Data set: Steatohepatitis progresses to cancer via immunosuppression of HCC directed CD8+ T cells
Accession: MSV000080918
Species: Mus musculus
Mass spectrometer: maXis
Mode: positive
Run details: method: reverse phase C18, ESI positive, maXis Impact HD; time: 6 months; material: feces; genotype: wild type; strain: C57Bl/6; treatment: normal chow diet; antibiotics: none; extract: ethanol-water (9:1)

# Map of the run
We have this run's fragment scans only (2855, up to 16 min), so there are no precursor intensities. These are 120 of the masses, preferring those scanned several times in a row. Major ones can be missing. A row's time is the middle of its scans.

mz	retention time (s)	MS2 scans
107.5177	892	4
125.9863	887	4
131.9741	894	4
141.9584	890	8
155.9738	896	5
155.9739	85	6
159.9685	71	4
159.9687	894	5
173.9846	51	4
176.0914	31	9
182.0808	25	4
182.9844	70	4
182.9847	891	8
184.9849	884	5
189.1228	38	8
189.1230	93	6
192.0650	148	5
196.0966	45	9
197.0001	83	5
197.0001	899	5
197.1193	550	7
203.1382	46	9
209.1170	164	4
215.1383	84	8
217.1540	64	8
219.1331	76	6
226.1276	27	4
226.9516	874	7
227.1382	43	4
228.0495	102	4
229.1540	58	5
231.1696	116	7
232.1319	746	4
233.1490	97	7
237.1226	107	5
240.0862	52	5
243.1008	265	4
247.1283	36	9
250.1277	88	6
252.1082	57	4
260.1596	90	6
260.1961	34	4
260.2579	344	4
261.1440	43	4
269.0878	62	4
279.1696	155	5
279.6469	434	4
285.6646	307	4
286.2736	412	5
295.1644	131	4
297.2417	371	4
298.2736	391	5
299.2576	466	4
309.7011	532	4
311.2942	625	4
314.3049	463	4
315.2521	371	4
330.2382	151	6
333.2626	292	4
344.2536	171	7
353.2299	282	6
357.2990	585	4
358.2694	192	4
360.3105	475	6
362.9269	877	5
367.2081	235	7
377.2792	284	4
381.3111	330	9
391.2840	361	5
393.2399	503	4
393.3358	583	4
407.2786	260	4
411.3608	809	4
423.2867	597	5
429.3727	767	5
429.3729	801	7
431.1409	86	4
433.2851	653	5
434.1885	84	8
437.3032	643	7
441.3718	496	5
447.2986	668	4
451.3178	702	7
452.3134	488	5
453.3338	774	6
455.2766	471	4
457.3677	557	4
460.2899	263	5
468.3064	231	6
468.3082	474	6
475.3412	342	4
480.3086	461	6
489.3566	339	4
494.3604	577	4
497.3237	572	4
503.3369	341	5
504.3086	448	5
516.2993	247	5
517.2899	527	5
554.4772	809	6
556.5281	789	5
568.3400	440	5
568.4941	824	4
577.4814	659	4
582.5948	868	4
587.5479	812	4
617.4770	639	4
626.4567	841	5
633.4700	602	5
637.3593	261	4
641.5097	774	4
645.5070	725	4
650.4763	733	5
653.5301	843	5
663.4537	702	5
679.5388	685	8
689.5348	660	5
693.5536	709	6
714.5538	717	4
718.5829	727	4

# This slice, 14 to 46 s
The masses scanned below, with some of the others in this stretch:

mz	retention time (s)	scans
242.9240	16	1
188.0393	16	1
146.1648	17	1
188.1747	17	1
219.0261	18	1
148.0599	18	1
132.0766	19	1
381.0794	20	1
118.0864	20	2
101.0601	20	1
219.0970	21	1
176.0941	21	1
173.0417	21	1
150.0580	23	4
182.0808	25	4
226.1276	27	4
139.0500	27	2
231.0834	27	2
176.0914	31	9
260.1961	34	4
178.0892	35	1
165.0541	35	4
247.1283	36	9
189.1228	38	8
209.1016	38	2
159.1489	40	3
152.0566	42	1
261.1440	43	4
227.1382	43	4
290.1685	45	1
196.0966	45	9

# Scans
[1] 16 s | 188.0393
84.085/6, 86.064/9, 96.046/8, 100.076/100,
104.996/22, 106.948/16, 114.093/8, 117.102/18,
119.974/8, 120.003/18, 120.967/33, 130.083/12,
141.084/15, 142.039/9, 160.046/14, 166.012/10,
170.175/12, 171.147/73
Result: Precursor loses CO to 160.046. Low-mass fragments fit 100.076 C5H10NO+.

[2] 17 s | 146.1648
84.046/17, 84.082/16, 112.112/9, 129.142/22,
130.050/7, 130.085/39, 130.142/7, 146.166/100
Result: Best ion formula, uncertain: C7H20N3+. A better scan would help confirm this.

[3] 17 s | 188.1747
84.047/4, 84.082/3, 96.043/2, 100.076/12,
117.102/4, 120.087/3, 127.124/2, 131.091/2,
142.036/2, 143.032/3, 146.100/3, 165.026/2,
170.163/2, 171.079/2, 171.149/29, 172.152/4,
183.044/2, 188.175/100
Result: Ion C9H22N3O+, likely [M+H]+ of C9H21N3O; structure open. Estimated probability 0.97.
Peak assignments:
- 84.082: C5H10N+
- 100.076: C5H10NO+ loss of C4H12N2
- 117.102: C5H13N2O+ loss of C4H9N
- 127.124: C7H15N2+ loss of C2H7NO
- 171.149: C9H19N2O+ loss of NH3
- 188.175: C9H22N3O+ precursor
Possible structures for C9H21N3O [M+H]+ (probability):
- 0.26 N1-Acetylspermidine, CC(=O)NCCCNCCCCN
- 0.03 N8-Acetylspermidine, CC(=O)NCCCCNCCCN
- 0.71 other

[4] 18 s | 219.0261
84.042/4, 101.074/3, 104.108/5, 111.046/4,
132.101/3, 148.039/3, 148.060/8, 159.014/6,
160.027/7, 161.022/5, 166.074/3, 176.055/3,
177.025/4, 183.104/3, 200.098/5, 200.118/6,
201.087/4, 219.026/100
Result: Reads as inorganic or metal-containing ion. A better scan would help confirm this. Estimated probability 0.76.

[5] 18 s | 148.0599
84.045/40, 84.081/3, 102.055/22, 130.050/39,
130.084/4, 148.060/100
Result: Ion formula C5H10NO4+; adduct and structure open. Estimated probability 1.00. Likely class: Carboxylic acids and derivatives.
Peak assignments:
- 84.045: C4H6NO+ loss of CH2O2 + H2O
- 102.055: C4H8NO2+ loss of CH2O2
- 130.050: C5H8NO3+ loss of H2O
- 148.060: C5H10NO4+ precursor

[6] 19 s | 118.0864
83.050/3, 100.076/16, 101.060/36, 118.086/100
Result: Ion formula C5H12NO2+; adduct and structure open. Estimated probability 1.00.
Peak assignments:
- 100.076: C5H10NO+ loss of H2O
- 101.060: C5H9O2+ loss of NH3
- 118.086: C5H12NO2+ precursor

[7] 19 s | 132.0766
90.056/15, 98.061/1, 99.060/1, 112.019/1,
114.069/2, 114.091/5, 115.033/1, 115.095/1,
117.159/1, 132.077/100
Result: Ion formula C4H10N3O2+; adduct and structure open. A better scan would help confirm this.

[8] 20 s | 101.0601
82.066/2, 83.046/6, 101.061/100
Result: Ion formula C5H9O2+; adduct and structure open. A better scan would help confirm this.

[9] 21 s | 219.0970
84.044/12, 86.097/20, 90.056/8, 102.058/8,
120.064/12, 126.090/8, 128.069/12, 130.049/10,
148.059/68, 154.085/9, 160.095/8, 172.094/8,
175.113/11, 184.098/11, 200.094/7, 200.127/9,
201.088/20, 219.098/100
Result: Best ion formula, uncertain: C8H15N2O5+.

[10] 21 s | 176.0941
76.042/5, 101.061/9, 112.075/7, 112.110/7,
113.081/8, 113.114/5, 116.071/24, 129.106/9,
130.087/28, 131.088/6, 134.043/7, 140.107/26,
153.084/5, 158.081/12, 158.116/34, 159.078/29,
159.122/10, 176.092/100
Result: Precursor loses C2H5NO2 to 101.061. Low-mass fragments fit 130.087 C6H12NO2+, 116.071 C5H10NO2+, 113.081 C4H9N4+.

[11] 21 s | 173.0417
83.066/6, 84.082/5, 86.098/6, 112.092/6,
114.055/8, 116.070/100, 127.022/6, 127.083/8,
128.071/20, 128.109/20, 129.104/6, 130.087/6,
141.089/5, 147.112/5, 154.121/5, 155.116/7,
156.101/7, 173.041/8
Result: No annotation.

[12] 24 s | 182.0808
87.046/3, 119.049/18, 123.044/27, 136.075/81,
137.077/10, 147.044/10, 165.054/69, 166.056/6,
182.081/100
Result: Neutral formula C9H11NO3 ([M+H]+); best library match Tyrosine, SMILES NC(Cc1ccc(O)cc1)C(=O)O.
Peak assignments:
- 119.049: C8H7O+ loss of CH5NO2
- 123.044: C7H7O2+ loss of C2H5NO
- 136.075: C8H10NO+ loss of CH2O2
- 147.044: C9H7O2+ loss of H2O + NH3
- 165.054: C9H9O3+ loss of NH3
- 182.081: C9H12NO3+ precursor

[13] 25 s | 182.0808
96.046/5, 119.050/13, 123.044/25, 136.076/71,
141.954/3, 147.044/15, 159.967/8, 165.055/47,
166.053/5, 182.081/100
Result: Level 2: Tyrosine | C9H11NO3 | [M+H]+ | NC(Cc1ccc(O)cc1)C(=O)O Regioisomers cannot be ruled out by MS2.
Peak assignments:
- 119.050: C8H7O+ loss of CH5NO2
- 123.044: C7H7O2+ loss of C2H5NO
- 136.076: C8H10NO+ loss of CH2O2
- 147.044: C9H7O2+ loss of H2O + NH3
- 165.055: C9H9O3+ loss of NH3
- 182.081: C9H12NO3+ precursor

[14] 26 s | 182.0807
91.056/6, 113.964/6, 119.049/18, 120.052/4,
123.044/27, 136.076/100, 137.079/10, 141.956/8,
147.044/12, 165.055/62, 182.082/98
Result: Tentative: Tyrosine (C9H11NO3, [M+H]+), NC(Cc1ccc(O)cc1)C(=O)O, or a close isomer.
Peak assignments:
- 119.049: C8H7O+ loss of CH5NO2
- 123.044: C7H7O2+ loss of C2H5NO
- 136.076: C8H10NO+ loss of CH2O2
- 147.044: C9H7O2+ loss of H2O + NH3
- 165.055: C9H9O3+ loss of NH3
- 182.082: C9H12NO3+ precursor

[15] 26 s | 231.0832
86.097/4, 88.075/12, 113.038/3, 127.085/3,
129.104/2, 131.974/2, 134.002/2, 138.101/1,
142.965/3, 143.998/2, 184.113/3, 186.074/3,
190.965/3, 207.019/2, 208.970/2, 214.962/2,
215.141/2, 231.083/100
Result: Low-mass fragments fit 113.038 C9H5+, 88.075 C4H10NO+.

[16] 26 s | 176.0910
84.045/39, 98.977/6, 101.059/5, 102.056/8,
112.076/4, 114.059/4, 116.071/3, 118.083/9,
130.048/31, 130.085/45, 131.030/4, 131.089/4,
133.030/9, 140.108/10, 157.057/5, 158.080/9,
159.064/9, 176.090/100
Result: Ion C7H14NO4+, likely [M+H]+ of C7H13NO4; structure open. Estimated probability 0.99.
Peak assignments:
- 84.045: C4H6NO+ loss of C3H8O3
- 101.059: C5H9O2+ loss of C2H5NO2
- 102.056: C4H8NO2+ loss of C3H6O2
- 112.076: C6H10NO+ loss of CH2O2 + H2O
- 116.071: C5H10NO2+ loss of C2H4O2
- 130.085: C6H12NO2+ loss of CH2O2
- 159.064: C7H11O4+ loss of NH3
- 176.090: C7H14NO4+ precursor
Possible structures for C7H13NO4 [M+H]+ (probability):
- 0.47 Poly(gamma-ethyl L-glutamate), CCOC(=O)CCC(N)C(=O)O
- 0.07 dimethyl 2-aminopentanedioate, COC(=O)CCC(N)C(=O)OC
- 0.46 other

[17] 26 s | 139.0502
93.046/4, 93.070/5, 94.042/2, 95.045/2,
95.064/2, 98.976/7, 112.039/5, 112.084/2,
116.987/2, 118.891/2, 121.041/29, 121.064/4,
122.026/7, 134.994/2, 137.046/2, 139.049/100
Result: Ion C6H7N2O2+, likely [M+H]+ of C6H6N2O2; structure open.

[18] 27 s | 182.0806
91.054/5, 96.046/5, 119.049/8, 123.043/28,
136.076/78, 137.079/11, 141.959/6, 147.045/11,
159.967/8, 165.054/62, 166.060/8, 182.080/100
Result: Best structure, with high confidence: Tyrosine, NC(Cc1ccc(O)cc1)C(=O)O (C9H11NO3, [M+H]+). Estimated probability 0.91. Likely class: Carboxylic acids and derivatives. A better scan would help confirm this.
Peak assignments:
- 91.054: C7H7+ benzyl/tropylium
- 119.049: C8H7O+ loss of CH5NO2
- 136.076: C8H10NO+ tyrosine immonium
- 147.045: C9H7O2+ loss of H2O + NH3
- 165.054: C9H9O3+ loss of NH3
- 182.080: C9H12NO3+ precursor
Possible structures for C9H11NO3 [M+H]+ (probability):
- 0.91 Tyrosine, NC(Cc1ccc(O)cc1)C(=O)O
- 0.09 other

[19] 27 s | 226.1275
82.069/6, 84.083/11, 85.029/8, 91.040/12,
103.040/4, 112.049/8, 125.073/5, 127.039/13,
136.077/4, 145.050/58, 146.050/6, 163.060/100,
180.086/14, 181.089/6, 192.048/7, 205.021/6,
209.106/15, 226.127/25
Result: Ion formula C8H20NO6+; adduct and structure open. A better scan would help confirm this. Estimated probability 0.93.
Peak assignments:
- 85.029: C4H5O2+
- 127.039: C6H7O3+
- 145.050: C6H9O4+
- 163.060: C6H11O5+
- 180.086: C6H14NO5+ loss of C2H6O
- 226.127: C8H20NO6+ precursor

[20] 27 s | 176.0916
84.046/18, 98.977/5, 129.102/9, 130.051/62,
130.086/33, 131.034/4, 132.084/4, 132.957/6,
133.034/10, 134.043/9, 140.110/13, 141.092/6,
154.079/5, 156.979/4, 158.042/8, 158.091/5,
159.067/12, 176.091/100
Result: Ion C7H14NO4+, likely [M+H]+ of C7H13NO4; structure open. Estimated probability 0.95.
Peak assignments:
- 130.051: C5H8NO3+ loss of C2H6O
- 130.086: C6H12NO2+ loss of CH2O2
- 131.034: C5H7O4+ loss of C2H7N
- 176.091: C7H14NO4+ precursor
Possible structures for C7H13NO4 [M+H]+ (probability):
- 0.43 Poly(gamma-ethyl L-glutamate), CCOC(=O)CCC(N)C(=O)O
- 0.57 other

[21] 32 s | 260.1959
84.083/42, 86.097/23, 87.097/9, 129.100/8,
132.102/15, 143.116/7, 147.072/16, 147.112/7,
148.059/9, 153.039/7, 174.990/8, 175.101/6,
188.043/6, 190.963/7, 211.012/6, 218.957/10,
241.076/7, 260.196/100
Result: Best ion formula, uncertain: C12H26N3O3+.

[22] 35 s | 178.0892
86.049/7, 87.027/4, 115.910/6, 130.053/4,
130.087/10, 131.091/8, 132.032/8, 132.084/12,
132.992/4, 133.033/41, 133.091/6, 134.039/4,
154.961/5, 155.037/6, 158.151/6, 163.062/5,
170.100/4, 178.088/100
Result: Precursor loses C2H7N to 133.033, CH2O2 to 132.084, CH4S to 130.087. Low-mass fragments fit 130.087 C6H12NO2+.

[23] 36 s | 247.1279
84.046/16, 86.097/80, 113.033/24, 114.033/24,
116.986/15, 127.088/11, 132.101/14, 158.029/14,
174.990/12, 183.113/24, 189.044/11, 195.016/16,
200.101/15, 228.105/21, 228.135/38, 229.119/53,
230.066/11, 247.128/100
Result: Best ion formula, uncertain: C10H19N2O5+.

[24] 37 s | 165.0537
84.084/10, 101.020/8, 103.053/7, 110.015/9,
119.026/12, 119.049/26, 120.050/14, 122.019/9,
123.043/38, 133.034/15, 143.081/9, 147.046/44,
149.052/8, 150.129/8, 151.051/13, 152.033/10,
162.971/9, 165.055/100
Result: Ion formula C9H9O3+; adduct and structure open.

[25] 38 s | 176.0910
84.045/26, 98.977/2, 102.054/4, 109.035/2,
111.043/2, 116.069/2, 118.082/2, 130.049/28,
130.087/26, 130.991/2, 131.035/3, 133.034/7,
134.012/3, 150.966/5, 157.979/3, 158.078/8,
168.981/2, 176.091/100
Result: Ion C7H14NO4+, likely [M+H]+ of C7H13NO4; structure open. Estimated probability 0.80. Likely class: Carboxylic acids and derivatives. A better scan would help confirm this.
Peak assignments:
- 84.045: C4H6NO+ loss of C3H8O3
- 111.043: C6H7O2+
- 130.049: C5H8NO3+ loss of C2H6O
- 130.087: C6H12NO2+ loss of CH2O2
- 176.091: C7H14NO4+ precursor
Possible structures for C7H13NO4 [M+H]+ (probability):
- 0.34 Poly(gamma-ethyl L-glutamate), CCOC(=O)CCC(N)C(=O)O
- 0.66 other

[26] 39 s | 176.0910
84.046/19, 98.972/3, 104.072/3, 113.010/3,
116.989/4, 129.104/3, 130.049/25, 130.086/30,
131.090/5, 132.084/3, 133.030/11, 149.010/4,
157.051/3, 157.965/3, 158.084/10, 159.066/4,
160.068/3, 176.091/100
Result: Ion C7H14NO4+, likely [M+H]+ of C7H13NO4; structure open. Estimated probability 0.86. Likely class: Carboxylic acids and derivatives.
Peak assignments:
- 104.072: C4H10NO2+ loss of C3H4O2
- 130.049: C5H8NO3+ loss of C2H6O
- 130.086: C6H12NO2+ loss of CH2O2
- 159.066: C7H11O4+ loss of NH3
- 176.091: C7H14NO4+ precursor
Possible structures for C7H13NO4 [M+H]+ (probability):
- 0.38 Poly(gamma-ethyl L-glutamate), CCOC(=O)CCC(N)C(=O)O
- 0.62 other

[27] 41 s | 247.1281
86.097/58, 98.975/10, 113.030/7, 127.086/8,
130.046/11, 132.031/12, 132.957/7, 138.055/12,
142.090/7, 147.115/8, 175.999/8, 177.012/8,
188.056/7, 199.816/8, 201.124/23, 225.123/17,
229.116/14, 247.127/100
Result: Ion C10H19N2O5+, likely [M+H]+ of C10H18N2O5; structure open.

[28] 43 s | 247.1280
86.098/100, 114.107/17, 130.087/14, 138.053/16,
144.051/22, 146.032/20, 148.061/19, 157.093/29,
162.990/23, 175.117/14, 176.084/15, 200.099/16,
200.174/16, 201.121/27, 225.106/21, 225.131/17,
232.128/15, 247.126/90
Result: Low-mass fragments fit 130.087 C6H12NO2+.

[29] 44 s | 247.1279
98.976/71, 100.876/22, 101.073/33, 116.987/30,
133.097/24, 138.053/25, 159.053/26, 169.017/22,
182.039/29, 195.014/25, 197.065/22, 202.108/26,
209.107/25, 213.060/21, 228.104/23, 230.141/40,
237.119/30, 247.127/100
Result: Ion formula C10H19N2O5+; adduct and structure open. A better scan would help confirm this. Some main peaks are unassigned, so the spectrum may be mixed.

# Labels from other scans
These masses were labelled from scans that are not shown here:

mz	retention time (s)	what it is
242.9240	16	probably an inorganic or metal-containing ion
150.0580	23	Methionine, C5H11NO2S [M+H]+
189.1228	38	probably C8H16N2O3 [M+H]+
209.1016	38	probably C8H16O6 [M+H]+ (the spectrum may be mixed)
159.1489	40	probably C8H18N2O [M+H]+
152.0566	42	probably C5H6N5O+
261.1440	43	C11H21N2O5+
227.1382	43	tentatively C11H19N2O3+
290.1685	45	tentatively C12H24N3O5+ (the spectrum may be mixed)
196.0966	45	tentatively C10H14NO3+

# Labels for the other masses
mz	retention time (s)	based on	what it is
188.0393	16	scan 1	unlabelled
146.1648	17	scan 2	tentatively C7H20N3+
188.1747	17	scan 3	probably C9H21N3O [M+H]+
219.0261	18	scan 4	probably an inorganic or metal-containing ion
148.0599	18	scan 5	C5H10NO4+
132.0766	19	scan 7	probably C4H10N3O2+
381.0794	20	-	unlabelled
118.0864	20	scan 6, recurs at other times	C5H12NO2+ (perhaps background, or a peak's tail)
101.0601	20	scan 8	probably C5H9O2+
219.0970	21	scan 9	tentatively C8H15N2O5+
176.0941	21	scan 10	unlabelled
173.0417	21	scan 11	unlabelled
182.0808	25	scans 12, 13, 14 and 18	putatively Tyrosine, C9H11NO3 [M+H]+
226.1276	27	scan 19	probably C8H20NO6+
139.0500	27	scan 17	probably C6H6N2O2 [M+H]+
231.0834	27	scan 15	unlabelled
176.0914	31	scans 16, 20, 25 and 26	probably C7H13NO4 [M+H]+
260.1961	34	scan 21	tentatively C12H26N3O3+
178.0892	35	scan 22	unlabelled
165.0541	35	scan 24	probably C9H9O3+
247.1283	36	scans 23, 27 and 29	probably C10H18N2O5 [M+H]+